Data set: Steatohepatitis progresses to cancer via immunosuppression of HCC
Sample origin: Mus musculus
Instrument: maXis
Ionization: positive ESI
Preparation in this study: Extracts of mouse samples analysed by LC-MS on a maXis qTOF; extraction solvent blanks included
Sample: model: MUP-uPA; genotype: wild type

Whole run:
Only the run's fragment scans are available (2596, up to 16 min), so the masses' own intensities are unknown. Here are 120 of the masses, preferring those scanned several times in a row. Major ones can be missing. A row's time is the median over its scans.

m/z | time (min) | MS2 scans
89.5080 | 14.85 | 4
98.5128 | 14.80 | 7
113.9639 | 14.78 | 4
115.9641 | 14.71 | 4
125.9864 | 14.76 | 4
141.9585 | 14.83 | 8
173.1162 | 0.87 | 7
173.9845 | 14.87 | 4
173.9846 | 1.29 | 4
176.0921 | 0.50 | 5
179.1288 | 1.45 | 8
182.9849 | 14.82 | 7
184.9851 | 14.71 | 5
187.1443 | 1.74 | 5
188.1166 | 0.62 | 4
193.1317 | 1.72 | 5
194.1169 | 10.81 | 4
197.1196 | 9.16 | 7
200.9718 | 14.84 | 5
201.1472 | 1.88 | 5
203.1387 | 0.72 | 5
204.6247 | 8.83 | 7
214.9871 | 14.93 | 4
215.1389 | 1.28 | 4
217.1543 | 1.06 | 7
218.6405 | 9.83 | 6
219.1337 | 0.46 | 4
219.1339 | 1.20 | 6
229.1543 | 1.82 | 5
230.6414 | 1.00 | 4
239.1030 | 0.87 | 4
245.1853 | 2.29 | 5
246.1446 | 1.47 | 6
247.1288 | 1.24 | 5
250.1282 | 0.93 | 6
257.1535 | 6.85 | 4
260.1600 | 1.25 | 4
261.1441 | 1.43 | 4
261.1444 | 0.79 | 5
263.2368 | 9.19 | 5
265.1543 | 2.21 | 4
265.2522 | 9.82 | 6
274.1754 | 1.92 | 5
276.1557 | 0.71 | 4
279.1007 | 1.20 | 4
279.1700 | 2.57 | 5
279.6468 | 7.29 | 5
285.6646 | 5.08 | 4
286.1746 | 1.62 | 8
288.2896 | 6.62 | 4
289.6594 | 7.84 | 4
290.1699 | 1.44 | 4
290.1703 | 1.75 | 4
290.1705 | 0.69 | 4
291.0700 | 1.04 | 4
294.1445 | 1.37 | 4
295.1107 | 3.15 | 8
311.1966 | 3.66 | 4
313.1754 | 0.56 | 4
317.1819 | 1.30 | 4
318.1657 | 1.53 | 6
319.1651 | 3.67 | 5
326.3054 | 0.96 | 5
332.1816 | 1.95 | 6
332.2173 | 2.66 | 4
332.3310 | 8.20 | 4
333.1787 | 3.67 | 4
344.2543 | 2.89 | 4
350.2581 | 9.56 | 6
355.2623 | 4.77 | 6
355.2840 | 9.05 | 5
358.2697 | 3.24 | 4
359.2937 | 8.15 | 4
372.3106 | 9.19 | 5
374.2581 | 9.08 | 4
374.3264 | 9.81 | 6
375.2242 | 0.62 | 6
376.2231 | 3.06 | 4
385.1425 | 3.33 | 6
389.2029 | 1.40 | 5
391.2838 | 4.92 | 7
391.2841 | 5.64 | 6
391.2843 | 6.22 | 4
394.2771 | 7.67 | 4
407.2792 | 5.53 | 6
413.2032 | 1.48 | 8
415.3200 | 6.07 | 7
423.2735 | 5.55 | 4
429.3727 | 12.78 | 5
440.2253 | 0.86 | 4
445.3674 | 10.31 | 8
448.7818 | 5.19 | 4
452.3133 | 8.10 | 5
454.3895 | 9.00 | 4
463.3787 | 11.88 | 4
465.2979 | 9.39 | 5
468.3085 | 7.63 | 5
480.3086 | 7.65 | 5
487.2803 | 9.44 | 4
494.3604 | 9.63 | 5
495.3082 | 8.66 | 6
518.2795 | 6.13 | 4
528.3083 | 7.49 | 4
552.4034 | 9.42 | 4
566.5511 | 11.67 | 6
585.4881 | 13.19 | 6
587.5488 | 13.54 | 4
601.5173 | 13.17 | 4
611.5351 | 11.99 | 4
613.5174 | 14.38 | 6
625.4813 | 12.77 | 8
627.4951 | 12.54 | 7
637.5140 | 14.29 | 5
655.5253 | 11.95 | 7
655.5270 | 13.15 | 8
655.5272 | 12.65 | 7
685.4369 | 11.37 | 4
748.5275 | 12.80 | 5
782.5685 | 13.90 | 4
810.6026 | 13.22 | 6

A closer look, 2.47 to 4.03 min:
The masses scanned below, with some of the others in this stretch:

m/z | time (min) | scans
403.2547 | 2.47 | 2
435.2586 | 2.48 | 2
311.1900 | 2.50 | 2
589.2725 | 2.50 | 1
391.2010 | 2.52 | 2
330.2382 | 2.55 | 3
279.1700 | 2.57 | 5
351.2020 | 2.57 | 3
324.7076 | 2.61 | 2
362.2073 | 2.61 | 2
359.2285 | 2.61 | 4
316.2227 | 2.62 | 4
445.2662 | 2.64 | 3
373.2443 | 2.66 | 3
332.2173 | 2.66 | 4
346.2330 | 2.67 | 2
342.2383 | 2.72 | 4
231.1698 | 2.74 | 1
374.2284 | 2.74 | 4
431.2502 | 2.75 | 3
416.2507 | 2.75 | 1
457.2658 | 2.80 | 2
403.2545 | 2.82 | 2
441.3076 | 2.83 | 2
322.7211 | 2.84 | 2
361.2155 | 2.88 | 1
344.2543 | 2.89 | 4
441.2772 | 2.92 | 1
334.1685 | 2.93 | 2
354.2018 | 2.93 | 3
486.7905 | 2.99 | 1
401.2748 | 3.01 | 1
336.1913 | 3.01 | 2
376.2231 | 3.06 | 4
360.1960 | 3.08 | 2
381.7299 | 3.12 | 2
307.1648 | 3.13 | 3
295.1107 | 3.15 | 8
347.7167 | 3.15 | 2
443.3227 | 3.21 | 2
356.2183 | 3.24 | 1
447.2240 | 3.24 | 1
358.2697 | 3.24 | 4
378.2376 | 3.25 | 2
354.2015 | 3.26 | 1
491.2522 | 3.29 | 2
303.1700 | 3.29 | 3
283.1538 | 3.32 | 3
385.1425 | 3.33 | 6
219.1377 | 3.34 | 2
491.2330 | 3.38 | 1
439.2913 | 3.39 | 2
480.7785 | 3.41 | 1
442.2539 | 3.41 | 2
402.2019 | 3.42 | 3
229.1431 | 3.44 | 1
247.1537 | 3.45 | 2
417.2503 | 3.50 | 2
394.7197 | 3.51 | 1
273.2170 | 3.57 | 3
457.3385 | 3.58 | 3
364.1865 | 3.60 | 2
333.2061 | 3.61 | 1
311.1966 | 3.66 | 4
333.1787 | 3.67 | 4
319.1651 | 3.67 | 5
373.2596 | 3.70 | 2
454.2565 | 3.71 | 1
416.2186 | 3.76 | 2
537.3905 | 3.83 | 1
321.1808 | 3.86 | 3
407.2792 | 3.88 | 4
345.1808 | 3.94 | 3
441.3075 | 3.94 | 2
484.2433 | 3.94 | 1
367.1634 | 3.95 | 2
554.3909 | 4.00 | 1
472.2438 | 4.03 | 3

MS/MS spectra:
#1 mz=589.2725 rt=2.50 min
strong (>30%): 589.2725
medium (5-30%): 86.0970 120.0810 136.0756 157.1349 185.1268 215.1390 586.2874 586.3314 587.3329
Fragments with one fitting formula: 120.0810 C8H10N+, 86.0970 C5H12N+. Possible markers: 120.0810 (phenylalanine immonium), 86.0970 (leucine or isoleucine immonium).

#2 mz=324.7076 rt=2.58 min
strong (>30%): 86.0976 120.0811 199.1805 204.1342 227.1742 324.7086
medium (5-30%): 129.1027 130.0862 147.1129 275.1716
Fragments with one fitting formula: 120.0811 C8H10N+. Possible markers: 120.0811 (phenylalanine immonium).

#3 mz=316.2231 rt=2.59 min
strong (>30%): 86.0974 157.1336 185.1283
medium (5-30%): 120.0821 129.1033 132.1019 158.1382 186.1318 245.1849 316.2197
C15H30N3O4+; most likely C15H29N3O4 as [M+H]+. No structure assigned. A better scan would help confirm this.
Peak formulas, by exact mass: 86.0974: C5H12N+; 129.1033: C6H13N2O+; 132.1019: C6H14NO2+; 157.1336: C8H17N2O+; 185.1283: C9H17N2O2+
Chance of each structure for C15H29N3O4 [M+H]+: Leu-Ala-Leu, CC(C)CC(N)C(=O)NC(C)C(=O)NC(CC(C)C)C(=O)O: 0.11; Ala-Ile-Ile, CCC(C)C(NC(=O)C(NC(=O)C(C)N)C(C)CC)C(=O)O: 0.05; Ala-Leu-Leu, CC(C)CC(NC(=O)C(CC(C)C)NC(=O)C(C)N)C(=O)O: 0.04; Ala-Ile-Leu, CCC(C)C(NC(=O)C(C)N)C(=O)NC(CC(C)C)C(=O)O: 0.03; Ala-Leu-Ile, CCC(C)C(NC(=O)C(CC(C)C)NC(=O)C(C)N)C(=O)O: 0.03; other: 0.74

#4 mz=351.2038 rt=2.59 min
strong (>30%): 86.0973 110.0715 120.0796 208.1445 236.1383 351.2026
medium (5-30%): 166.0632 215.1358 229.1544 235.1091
Ion formula probably C17H27N4O4+. A better scan would help confirm this.
Peak formulas, by exact mass: 86.0973: C5H12N+; 110.0715: C5H8N3+; 166.0632: C9H10O3+•; 208.1445: C11H18N3O+; 229.1544: C11H21N2O3+; 235.1091: C12H15N2O3+; 351.2026: C17H27N4O4+ (precursor)

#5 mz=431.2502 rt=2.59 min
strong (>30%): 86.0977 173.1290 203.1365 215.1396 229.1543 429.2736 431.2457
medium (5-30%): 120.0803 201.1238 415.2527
Ion formula C19H35N4O7+; adduct and structure open. A better scan would help confirm this.

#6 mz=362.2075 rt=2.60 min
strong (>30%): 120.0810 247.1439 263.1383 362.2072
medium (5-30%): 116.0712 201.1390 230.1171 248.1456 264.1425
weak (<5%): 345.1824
Tentatively Val-Phe-Pro, CC(C)C(N)C(=O)NC(Cc1ccccc1)C(=O)N1CCCC1C(=O)O or a related isomer (C19H27N3O4, [M+H]+).
Peak formulas, by exact mass: 116.0712: C5H10NO2+; 120.0810: C8H10N+; 201.1390: C13H17N2+; 230.1171: C14H16NO2+; 247.1439: C14H19N2O2+; 263.1383: C14H19N2O3+ loss of C5H9NO; 345.1824: C19H25N2O4+ loss of NH3; 362.2072: C19H28N3O4+ (precursor)

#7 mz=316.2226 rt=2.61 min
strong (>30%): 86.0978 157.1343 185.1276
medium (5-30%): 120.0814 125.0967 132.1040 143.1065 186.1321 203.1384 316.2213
Ion formula probably C15H30N3O4+. A better scan would help confirm this.

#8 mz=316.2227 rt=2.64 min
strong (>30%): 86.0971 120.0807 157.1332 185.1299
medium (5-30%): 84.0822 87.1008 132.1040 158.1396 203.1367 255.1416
C15H30N3O4+; most likely C15H29N3O4 as [M+H]+. No structure assigned. A better scan would help confirm this.
Peak formulas, by exact mass: 86.0971: C5H12N+; 120.0807: C8H10N+; 157.1332: C8H17N2O+
Chance of each structure for C15H29N3O4 [M+H]+: Leu-Ala-Leu, CC(C)CC(N)C(=O)NC(C)C(=O)NC(CC(C)C)C(=O)O: 0.11; Ala-Ile-Ile, CCC(C)C(NC(=O)C(NC(=O)C(C)N)C(C)CC)C(=O)O: 0.05; Ala-Leu-Leu, CC(C)CC(NC(=O)C(CC(C)C)NC(=O)C(C)N)C(=O)O: 0.04; Ala-Ile-Leu, CCC(C)C(NC(=O)C(C)N)C(=O)NC(CC(C)C)C(=O)O: 0.03; Ala-Leu-Ile, CCC(C)C(NC(=O)C(CC(C)C)NC(=O)C(C)N)C(=O)O: 0.03; other: 0.74

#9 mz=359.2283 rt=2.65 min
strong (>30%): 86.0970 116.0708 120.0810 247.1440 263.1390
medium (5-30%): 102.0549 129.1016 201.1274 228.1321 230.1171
Ion formula probably C16H31N4O5+.
Peak formulas, by exact mass: 86.0970: C5H12N+; 102.0549: C4H8NO2+; 116.0708: C5H10NO2+; 120.0810: C8H10N+; 129.1016: C6H13N2O+; 201.1274: C14H17O+; 230.1171: C14H16NO2+; 247.1440: C14H19N2O2+; 263.1390: C14H19N2O3+

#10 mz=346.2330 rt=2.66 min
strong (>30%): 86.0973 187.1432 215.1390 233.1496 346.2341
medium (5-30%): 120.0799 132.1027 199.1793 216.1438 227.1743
Tentatively Ile-Thr-Leu, CCC(C)C(N)C(=O)NC(C(=O)NC(CC(C)C)C(=O)O)C(C)O or a related isomer (C16H31N3O5, [M+H]+).
Peak formulas, by exact mass: 86.0973: C5H12N+; 132.1027: C6H14NO2+; 215.1390: C10H19N2O3+; 233.1496: C10H21N2O4+; 346.2341: C16H32N3O5+ (precursor)

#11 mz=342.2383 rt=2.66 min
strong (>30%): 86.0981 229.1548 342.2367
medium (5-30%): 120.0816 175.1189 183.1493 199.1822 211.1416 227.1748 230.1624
Fragments with one fitting formula: 120.0816 C8H10N+.

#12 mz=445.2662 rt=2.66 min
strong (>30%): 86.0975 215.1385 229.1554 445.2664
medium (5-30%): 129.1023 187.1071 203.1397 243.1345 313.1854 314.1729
C20H37N4O7+; most likely C20H36N4O7 as [M+H]+. No structure assigned.
Peak formulas, by exact mass: 86.0975: C5H12N+; 129.1023: C6H13N2O+; 187.1071: C8H15N2O3+; 203.1397: C9H19N2O3+; 215.1385: C10H19N2O3+; 229.1554: C11H21N2O3+; 243.1345: C11H19N2O4+; 445.2664: C20H37N4O7+ (precursor)

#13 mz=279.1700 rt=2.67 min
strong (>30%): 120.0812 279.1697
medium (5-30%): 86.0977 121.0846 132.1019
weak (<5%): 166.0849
Tentatively H-Phe-Leu-OH, CC(C)CC(NC(=O)C(N)Cc1ccccc1)C(=O)O or a related isomer (C15H22N2O3, [M+H]+). Likely class: Carboxylic acids and derivatives.
Peak formulas, by exact mass: 120.0812: C8H10N+; 132.1019: C6H14NO2+; 279.1697: C15H23N2O3+ (precursor)

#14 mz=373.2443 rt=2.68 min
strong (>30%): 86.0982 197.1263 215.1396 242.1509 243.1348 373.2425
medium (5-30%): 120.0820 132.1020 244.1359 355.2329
Fragments with one fitting formula: 132.1020 C6H14NO2+.

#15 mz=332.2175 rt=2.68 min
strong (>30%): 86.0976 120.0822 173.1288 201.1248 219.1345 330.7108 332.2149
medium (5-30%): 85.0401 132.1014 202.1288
Fragments with one fitting formula: 173.1288 C8H17N2O2+, 85.0401 C3H5N2O+.

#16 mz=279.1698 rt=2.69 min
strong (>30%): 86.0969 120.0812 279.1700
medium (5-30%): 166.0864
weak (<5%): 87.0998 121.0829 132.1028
[M+H]+ of C15H22N2O3. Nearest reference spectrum H-Leu-Phe-OH, C(N)(CC(C)C)C(=O)NC(Cc1ccccc1)C(=O)O; the fit is partial, so an isomer is as likely. The isomer H-Phe-Leu-OH (CC(C)CC(NC(=O)C(N)Cc1ccccc1)C(=O)O) fits about as well.
Peak formulas, by exact mass: 86.0969: C5H12N+; 120.0812: C8H10N+; 166.0864: C9H12NO2+; 279.1700: C15H23N2O3+ (precursor)

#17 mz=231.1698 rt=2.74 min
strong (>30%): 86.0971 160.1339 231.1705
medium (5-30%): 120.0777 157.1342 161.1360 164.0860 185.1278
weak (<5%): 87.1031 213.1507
C11H23N2O3+; most likely C11H22N2O3 as [M+H]+. No structure assigned. Likely class: Carboxylic acids and derivatives.
Peak formulas, by exact mass: 86.0971: C5H12N+; 157.1342: C8H17N2O+ loss of C3H6O2; 160.1339: C8H18NO2+ loss of C3H5NO; 185.1278: C9H17N2O2+ loss of C2H6O; 231.1705: C11H23N2O3+ (precursor)

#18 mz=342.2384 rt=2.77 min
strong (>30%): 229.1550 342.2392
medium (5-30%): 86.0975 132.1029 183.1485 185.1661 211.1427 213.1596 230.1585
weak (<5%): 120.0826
Tentatively diprotin A, CCC(C)C(N)C(=O)N1CCCC1C(=O)NC(C(=O)O)C(C)CC or a related isomer (C17H31N3O4, [M+H]+). A better scan would help confirm this.
Peak formulas, by exact mass: 86.0975: C5H12N+; 132.1029: C6H14NO2+; 183.1485: C10H19N2O+; 185.1661: C10H21N2O+; 213.1596: C11H21N2O2+; 229.1550: C11H21N2O3+; 342.2392: C17H32N3O4+ (precursor)
Chance of each structure for C17H31N3O4 [M+H]+: diprotin A, CCC(C)C(N)C(=O)N1CCCC1C(=O)NC(C(=O)O)C(C)CC: 0.34; CCC(C)C(N)C(=O)N1CCC(C(=O)NC(C(=O)O)C(C)C)CC1: 0.05; Leu-Pro-Ile, CCC(C)C(NC(=O)C1CCCN1C(=O)C(N)CC(C)C)C(=O)O: 0.04; Ile-Pro-Leu, CCC(C)C(N)C(=O)N1CCCC1C(=O)NC(CC(C)C)C(=O)O: 0.04; other: 0.53

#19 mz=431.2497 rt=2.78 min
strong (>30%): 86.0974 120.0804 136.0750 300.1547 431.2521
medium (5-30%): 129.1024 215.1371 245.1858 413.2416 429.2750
C19H35N4O7+; most likely C19H34N4O7 as [M+H]+. No structure assigned.
Peak formulas, by exact mass: 86.0974: C5H12N+; 120.0804: C8H10N+; 129.1024: C6H13N2O+; 245.1858: C12H25N2O3+; 300.1547: C13H22N3O5+; 413.2416: C19H33N4O6+ loss of H2O; 431.2521: C19H35N4O7+ (precursor)

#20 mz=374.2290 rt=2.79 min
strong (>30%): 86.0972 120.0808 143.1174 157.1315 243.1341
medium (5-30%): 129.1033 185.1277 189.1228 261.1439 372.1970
Ion formula probably C17H32N3O6+.
Peak formulas, by exact mass: 86.0972: C5H12N+; 120.0808: C8H10N+; 129.1033: C6H13N2O+; 143.1174: C7H15N2O+; 189.1228: C8H17N2O3+; 243.1341: C11H19N2O4+; 261.1439: C11H21N2O5+

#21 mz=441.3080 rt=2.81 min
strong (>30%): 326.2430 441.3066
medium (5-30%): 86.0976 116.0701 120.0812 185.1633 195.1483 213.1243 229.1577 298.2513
C22H41N4O5+; most likely C22H40N4O5 as [M+H]+. No structure assigned. A better scan would help confirm this.
Peak formulas, by exact mass: 116.0701: C5H10NO2+; 120.0812: C8H10N+; 213.1243: C10H17N2O3+; 229.1577: C14H19N3+•; 326.2430: C17H32N3O3+; 441.3066: C22H41N4O5+ (precursor)

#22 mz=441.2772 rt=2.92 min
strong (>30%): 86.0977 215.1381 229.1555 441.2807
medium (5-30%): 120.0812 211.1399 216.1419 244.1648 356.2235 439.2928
Fragments with one fitting formula: 120.0812 C8H10N+.

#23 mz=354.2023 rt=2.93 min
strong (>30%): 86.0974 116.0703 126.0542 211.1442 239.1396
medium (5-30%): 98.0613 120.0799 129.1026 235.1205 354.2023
C17H28N3O5+; most likely C17H27N3O5 as [M+H]+. No structure assigned. Likely class: Carboxylic acids and derivatives.
Peak formulas, by exact mass: 86.0974: C5H12N+; 116.0703: C5H10NO2+; 126.0542: C6H8NO2+; 129.1026: C6H13N2O+; 211.1442: C11H19N2O2+; 235.1205: C13H17NO3+•; 239.1396: C12H19N2O3+; 354.2023: C17H28N3O5+ (precursor)
Chance of each structure for C17H27N3O5 [M+H]+: CCC(C)C(NC(=O)C1CCCN1C=O)C(=O)N1CCCC1C(=O)O (in silico): 0.12; CC(C)CC(NC(=O)C1CCCN1C=O)C(=O)N1CCCC1C(=O)O (in silico): 0.06; other: 0.82

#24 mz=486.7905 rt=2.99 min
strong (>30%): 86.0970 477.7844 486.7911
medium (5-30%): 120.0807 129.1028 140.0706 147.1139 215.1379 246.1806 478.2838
Fragments with one fitting formula: 140.0706 C7H10NO2+, 129.1028 C6H13N2O+, 120.0807 C8H10N+, 86.0970 C5H12N+. Possible markers: 120.0807 (phenylalanine immonium), 86.0970 (leucine or isoleucine immonium).

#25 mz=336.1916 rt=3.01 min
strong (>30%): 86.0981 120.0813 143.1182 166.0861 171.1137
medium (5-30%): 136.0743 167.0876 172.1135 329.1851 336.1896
C17H26N3O4+; most likely C17H25N3O4 as [M+H]+. No structure assigned.
Peak formulas, by exact mass: 120.0813: C8H10N+; 143.1182: C7H15N2O+; 166.0861: C9H12NO2+; 171.1137: C8H15N2O2+; 336.1896: C17H26N3O4+ (precursor)
Chance of each structure for C17H25N3O4 [M+H]+: Gly-Leu-Phe, CC(C)CC(NC(=O)CN)C(=O)NC(Cc1ccccc1)C(=O)O: 0.20; Leu-Gly-Phe, CC(C)CC(N)C(=O)NCC(=O)NC(Cc1ccccc1)C(=O)O: 0.05; Val-Ala-Phe, CC(NC(=O)C(N)C(C)C)C(=O)NC(Cc1ccccc1)C(=O)O: 0.04; other: 0.71

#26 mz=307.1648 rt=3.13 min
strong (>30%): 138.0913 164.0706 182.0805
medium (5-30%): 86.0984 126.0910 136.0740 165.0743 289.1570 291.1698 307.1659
Ion formula C16H23N2O4+; adduct and structure open.
Peak formulas, by exact mass: 126.0910: C7H12NO+; 138.0913: C8H12NO+; 164.0706: C9H10NO2+; 182.0805: C9H12NO3+; 307.1659: C16H23N2O4+ (precursor)

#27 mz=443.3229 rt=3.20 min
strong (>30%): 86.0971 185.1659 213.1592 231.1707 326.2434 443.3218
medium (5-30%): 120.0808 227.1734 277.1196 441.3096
C22H43N4O5+; most likely C22H42N4O5 as [M+H]+. No structure assigned.
Peak formulas, by exact mass: 86.0971: C5H12N+; 120.0808: C8H10N+; 185.1659: C10H21N2O+; 213.1592: C11H21N2O2+; 231.1707: C11H23N2O3+; 326.2434: C17H32N3O3+; 443.3218: C22H43N4O5+ (precursor)

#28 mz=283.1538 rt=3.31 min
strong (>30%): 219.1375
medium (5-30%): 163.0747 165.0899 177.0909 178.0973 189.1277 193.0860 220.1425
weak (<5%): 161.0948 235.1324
C15H23O5+; most likely C15H22O5 as [M+H]+. No structure assigned.
Peak formulas, by exact mass: 163.0747: C10H11O2+; 177.0909: C11H13O2+; 189.1277: C13H17O+ loss of C2H6O4; 193.0860: C11H13O3+ loss of C4H10O2; 219.1375: C14H19O2+ loss of CH2O2 + H2O; 235.1324: C14H19O3+ loss of CH4O2

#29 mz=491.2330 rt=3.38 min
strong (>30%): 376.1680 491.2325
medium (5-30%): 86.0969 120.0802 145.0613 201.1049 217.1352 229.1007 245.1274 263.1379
C24H35N4O5S+; most likely C24H34N4O5S as [M+H]+. No structure assigned. Likely class: Polypeptides.
Peak formulas, by exact mass: 86.0969: C5H12N+; 120.0802: C8H10N+; 145.0613: C5H9N2O3+; 376.1680: C19H26N3O3S+; 491.2325: C24H35N4O5S+ (precursor)
Chance of each structure for C24H34N4O5S [M+H]+: CSCCC(N)C(=O)N1CCCC1C(=O)NC(Cc1ccccc1)C(=O)N1CCCC1C(=O)O (in silico): 0.22; other: 0.78

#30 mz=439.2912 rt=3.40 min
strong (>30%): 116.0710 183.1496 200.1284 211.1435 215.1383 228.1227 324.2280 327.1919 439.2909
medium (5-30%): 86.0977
C22H39N4O5+; most likely C22H38N4O5 as [M+H]+. No structure assigned.
Peak formulas, by exact mass: 116.0710: C5H10NO2+; 183.1496: C10H19N2O+; 200.1284: C10H18NO3+; 211.1435: C11H19N2O2+; 228.1227: C11H18NO4+; 324.2280: C17H30N3O3+; 327.1919: C16H27N2O5+; 439.2909: C22H39N4O5+ (precursor)
Chance of each structure for C22H38N4O5 [M+H]+: CCC(C)C(N)C(=O)N1CCCC1C(=O)NC(CC(C)C)C(=O)N1CCCC1C(=O)O (in silico): 0.05; CC(C)CC(N)C(=O)N1CCCC1C(=O)NC(CC(C)C)C(=O)N1CCCC1C(=O)O (in silico): 0.04; CCC(C)C(NC(=O)C1CCCN1C(=O)C(N)CC(C)C)C(=O)N1CCCC1C(=O)O (in silico): 0.03; other: 0.88

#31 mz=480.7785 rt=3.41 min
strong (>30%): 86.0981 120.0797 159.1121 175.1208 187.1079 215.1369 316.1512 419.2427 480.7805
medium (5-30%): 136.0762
Fragments with one fitting formula: 136.0762 C8H10NO+. Possible markers: 136.0762 (tyrosine immonium).

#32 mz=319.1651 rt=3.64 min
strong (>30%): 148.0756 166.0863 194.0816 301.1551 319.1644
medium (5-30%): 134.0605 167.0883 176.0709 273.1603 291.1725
C17H23N2O4+; most likely C17H22N2O4 as [M+H]+. No structure assigned.
Peak formulas, by exact mass: 134.0605: C8H8NO+; 148.0756: C9H10NO+; 166.0863: C9H12NO2+; 176.0709: C10H10NO2+; 194.0816: C10H12NO3+; 273.1603: C16H21N2O2+ loss of CH2O2; 301.1551: C17H21N2O3+ loss of H2O; 319.1644: C17H23N2O4+ (precursor)

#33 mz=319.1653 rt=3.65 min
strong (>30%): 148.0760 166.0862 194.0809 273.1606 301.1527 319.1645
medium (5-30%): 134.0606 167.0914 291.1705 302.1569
C17H23N2O4+; most likely C17H22N2O4 as [M+H]+. No structure assigned.
Peak formulas, by exact mass: 134.0606: C8H8NO+; 148.0760: C9H10NO+; 166.0862: C9H12NO2+; 194.0809: C10H12NO3+; 273.1606: C16H21N2O2+ loss of CH2O2; 291.1705: C16H23N2O3+ loss of CO; 319.1645: C17H23N2O4+ (precursor)

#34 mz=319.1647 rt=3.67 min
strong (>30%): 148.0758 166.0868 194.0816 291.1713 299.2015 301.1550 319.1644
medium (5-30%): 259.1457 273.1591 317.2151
C17H23N2O4+; most likely C17H22N2O4 as [M+H]+. No structure assigned.
Peak formulas, by exact mass: 148.0758: C9H10NO+; 166.0868: C9H12NO2+; 194.0816: C10H12NO3+; 259.1457: C15H19N2O2+ loss of C2H4O2; 273.1591: C16H21N2O2+ loss of CH2O2; 291.1713: C16H23N2O3+ loss of CO; 301.1550: C17H21N2O3+ loss of H2O; 319.1644: C17H23N2O4+ (precursor)

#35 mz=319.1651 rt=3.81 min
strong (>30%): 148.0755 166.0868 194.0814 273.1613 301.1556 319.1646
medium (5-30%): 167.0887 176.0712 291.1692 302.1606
C17H23N2O4+; most likely C17H22N2O4 as [M+H]+. No structure assigned.
Peak formulas, by exact mass: 148.0755: C9H10NO+; 166.0868: C9H12NO2+; 176.0712: C10H10NO2+; 194.0814: C10H12NO3+; 273.1613: C16H21N2O2+ loss of CH2O2; 301.1556: C17H21N2O3+ loss of H2O; 319.1646: C17H23N2O4+ (precursor)

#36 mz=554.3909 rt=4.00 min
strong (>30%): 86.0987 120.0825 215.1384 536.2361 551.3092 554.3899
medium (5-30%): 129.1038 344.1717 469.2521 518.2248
Ion formula probably C28H52N5O6+.

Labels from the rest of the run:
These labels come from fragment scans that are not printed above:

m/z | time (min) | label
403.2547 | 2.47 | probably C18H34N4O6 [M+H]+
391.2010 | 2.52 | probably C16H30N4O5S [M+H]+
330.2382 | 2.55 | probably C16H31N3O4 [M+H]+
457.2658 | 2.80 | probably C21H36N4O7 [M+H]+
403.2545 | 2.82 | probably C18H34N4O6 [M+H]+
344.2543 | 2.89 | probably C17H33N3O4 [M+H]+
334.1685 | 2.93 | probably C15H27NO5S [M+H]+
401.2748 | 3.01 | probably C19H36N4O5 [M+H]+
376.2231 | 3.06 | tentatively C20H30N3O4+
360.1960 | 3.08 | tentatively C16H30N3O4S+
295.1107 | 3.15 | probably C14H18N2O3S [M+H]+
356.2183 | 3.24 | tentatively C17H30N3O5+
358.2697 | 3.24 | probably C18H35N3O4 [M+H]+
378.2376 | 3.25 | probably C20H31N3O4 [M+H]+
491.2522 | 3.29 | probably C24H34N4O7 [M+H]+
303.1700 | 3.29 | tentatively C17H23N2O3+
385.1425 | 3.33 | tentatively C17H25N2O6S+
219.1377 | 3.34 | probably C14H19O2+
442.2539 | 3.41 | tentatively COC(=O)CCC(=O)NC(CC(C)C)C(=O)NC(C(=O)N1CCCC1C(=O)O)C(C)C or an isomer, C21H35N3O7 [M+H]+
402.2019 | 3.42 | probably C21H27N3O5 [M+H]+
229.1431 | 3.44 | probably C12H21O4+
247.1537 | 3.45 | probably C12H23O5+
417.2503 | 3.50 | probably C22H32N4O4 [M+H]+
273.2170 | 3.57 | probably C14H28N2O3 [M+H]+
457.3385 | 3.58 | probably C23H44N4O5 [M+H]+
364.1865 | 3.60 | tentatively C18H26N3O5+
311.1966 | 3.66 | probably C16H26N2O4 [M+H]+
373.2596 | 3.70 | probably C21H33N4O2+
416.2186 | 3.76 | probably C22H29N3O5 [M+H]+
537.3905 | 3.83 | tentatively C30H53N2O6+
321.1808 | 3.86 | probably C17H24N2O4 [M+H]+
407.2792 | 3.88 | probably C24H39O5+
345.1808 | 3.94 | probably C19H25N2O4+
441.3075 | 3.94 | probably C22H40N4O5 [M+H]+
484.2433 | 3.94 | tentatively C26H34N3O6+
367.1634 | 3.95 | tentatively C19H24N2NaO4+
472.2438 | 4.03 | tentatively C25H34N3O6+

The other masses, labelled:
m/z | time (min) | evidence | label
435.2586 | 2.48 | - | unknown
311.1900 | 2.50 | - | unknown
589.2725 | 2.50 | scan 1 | unknown
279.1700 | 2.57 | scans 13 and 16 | tentatively H-Phe-Leu-OH or an isomer, C15H22N2O3 [M+H]+
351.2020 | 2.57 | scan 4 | tentatively C17H27N4O4+
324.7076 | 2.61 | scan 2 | unknown
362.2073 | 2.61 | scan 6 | tentatively Val-Phe-Pro or an isomer, C19H27N3O4 [M+H]+
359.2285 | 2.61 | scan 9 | tentatively C16H31N4O5+
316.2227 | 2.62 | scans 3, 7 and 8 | probably C15H29N3O4 [M+H]+
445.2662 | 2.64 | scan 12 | probably C20H36N4O7 [M+H]+
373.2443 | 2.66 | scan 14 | unknown
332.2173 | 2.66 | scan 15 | unknown
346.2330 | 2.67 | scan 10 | tentatively Ile-Thr-Leu or an isomer, C16H31N3O5 [M+H]+
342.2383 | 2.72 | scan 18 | tentatively diprotin A or an isomer, C17H31N3O4 [M+H]+
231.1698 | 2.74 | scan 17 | probably C11H22N2O3 [M+H]+
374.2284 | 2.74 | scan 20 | tentatively C17H32N3O6+
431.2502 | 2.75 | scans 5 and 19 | probably C19H34N4O7 [M+H]+
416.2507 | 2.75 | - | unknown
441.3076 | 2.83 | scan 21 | probably C22H40N4O5 [M+H]+
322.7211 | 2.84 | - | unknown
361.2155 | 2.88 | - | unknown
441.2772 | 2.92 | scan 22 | unknown
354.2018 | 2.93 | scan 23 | probably C17H27N3O5 [M+H]+
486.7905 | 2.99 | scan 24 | unknown
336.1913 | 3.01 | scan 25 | probably C17H25N3O4 [M+H]+
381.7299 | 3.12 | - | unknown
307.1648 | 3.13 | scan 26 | C16H23N2O4+
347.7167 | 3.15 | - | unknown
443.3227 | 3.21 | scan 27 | probably C22H42N4O5 [M+H]+
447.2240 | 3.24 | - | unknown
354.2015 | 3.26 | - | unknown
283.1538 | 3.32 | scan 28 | probably C15H22O5 [M+H]+
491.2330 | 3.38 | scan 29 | probably C24H34N4O5S [M+H]+
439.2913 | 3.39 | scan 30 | probably C22H38N4O5 [M+H]+
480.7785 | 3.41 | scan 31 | unknown
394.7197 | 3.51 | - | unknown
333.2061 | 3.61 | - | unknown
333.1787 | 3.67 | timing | probably [M+Na]+ of the molecule that gives 311.1966 (C16H26N2O4)
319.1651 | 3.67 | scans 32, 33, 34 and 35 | probably C17H22N2O4 [M+H]+
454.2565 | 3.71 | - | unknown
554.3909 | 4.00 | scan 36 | tentatively C28H52N5O6+

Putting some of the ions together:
- At 3.66 min, 2 masses probably come from one molecule, C16H26N2O4: 311.1966 [M+H]+ and 333.1787 [M+Na]+.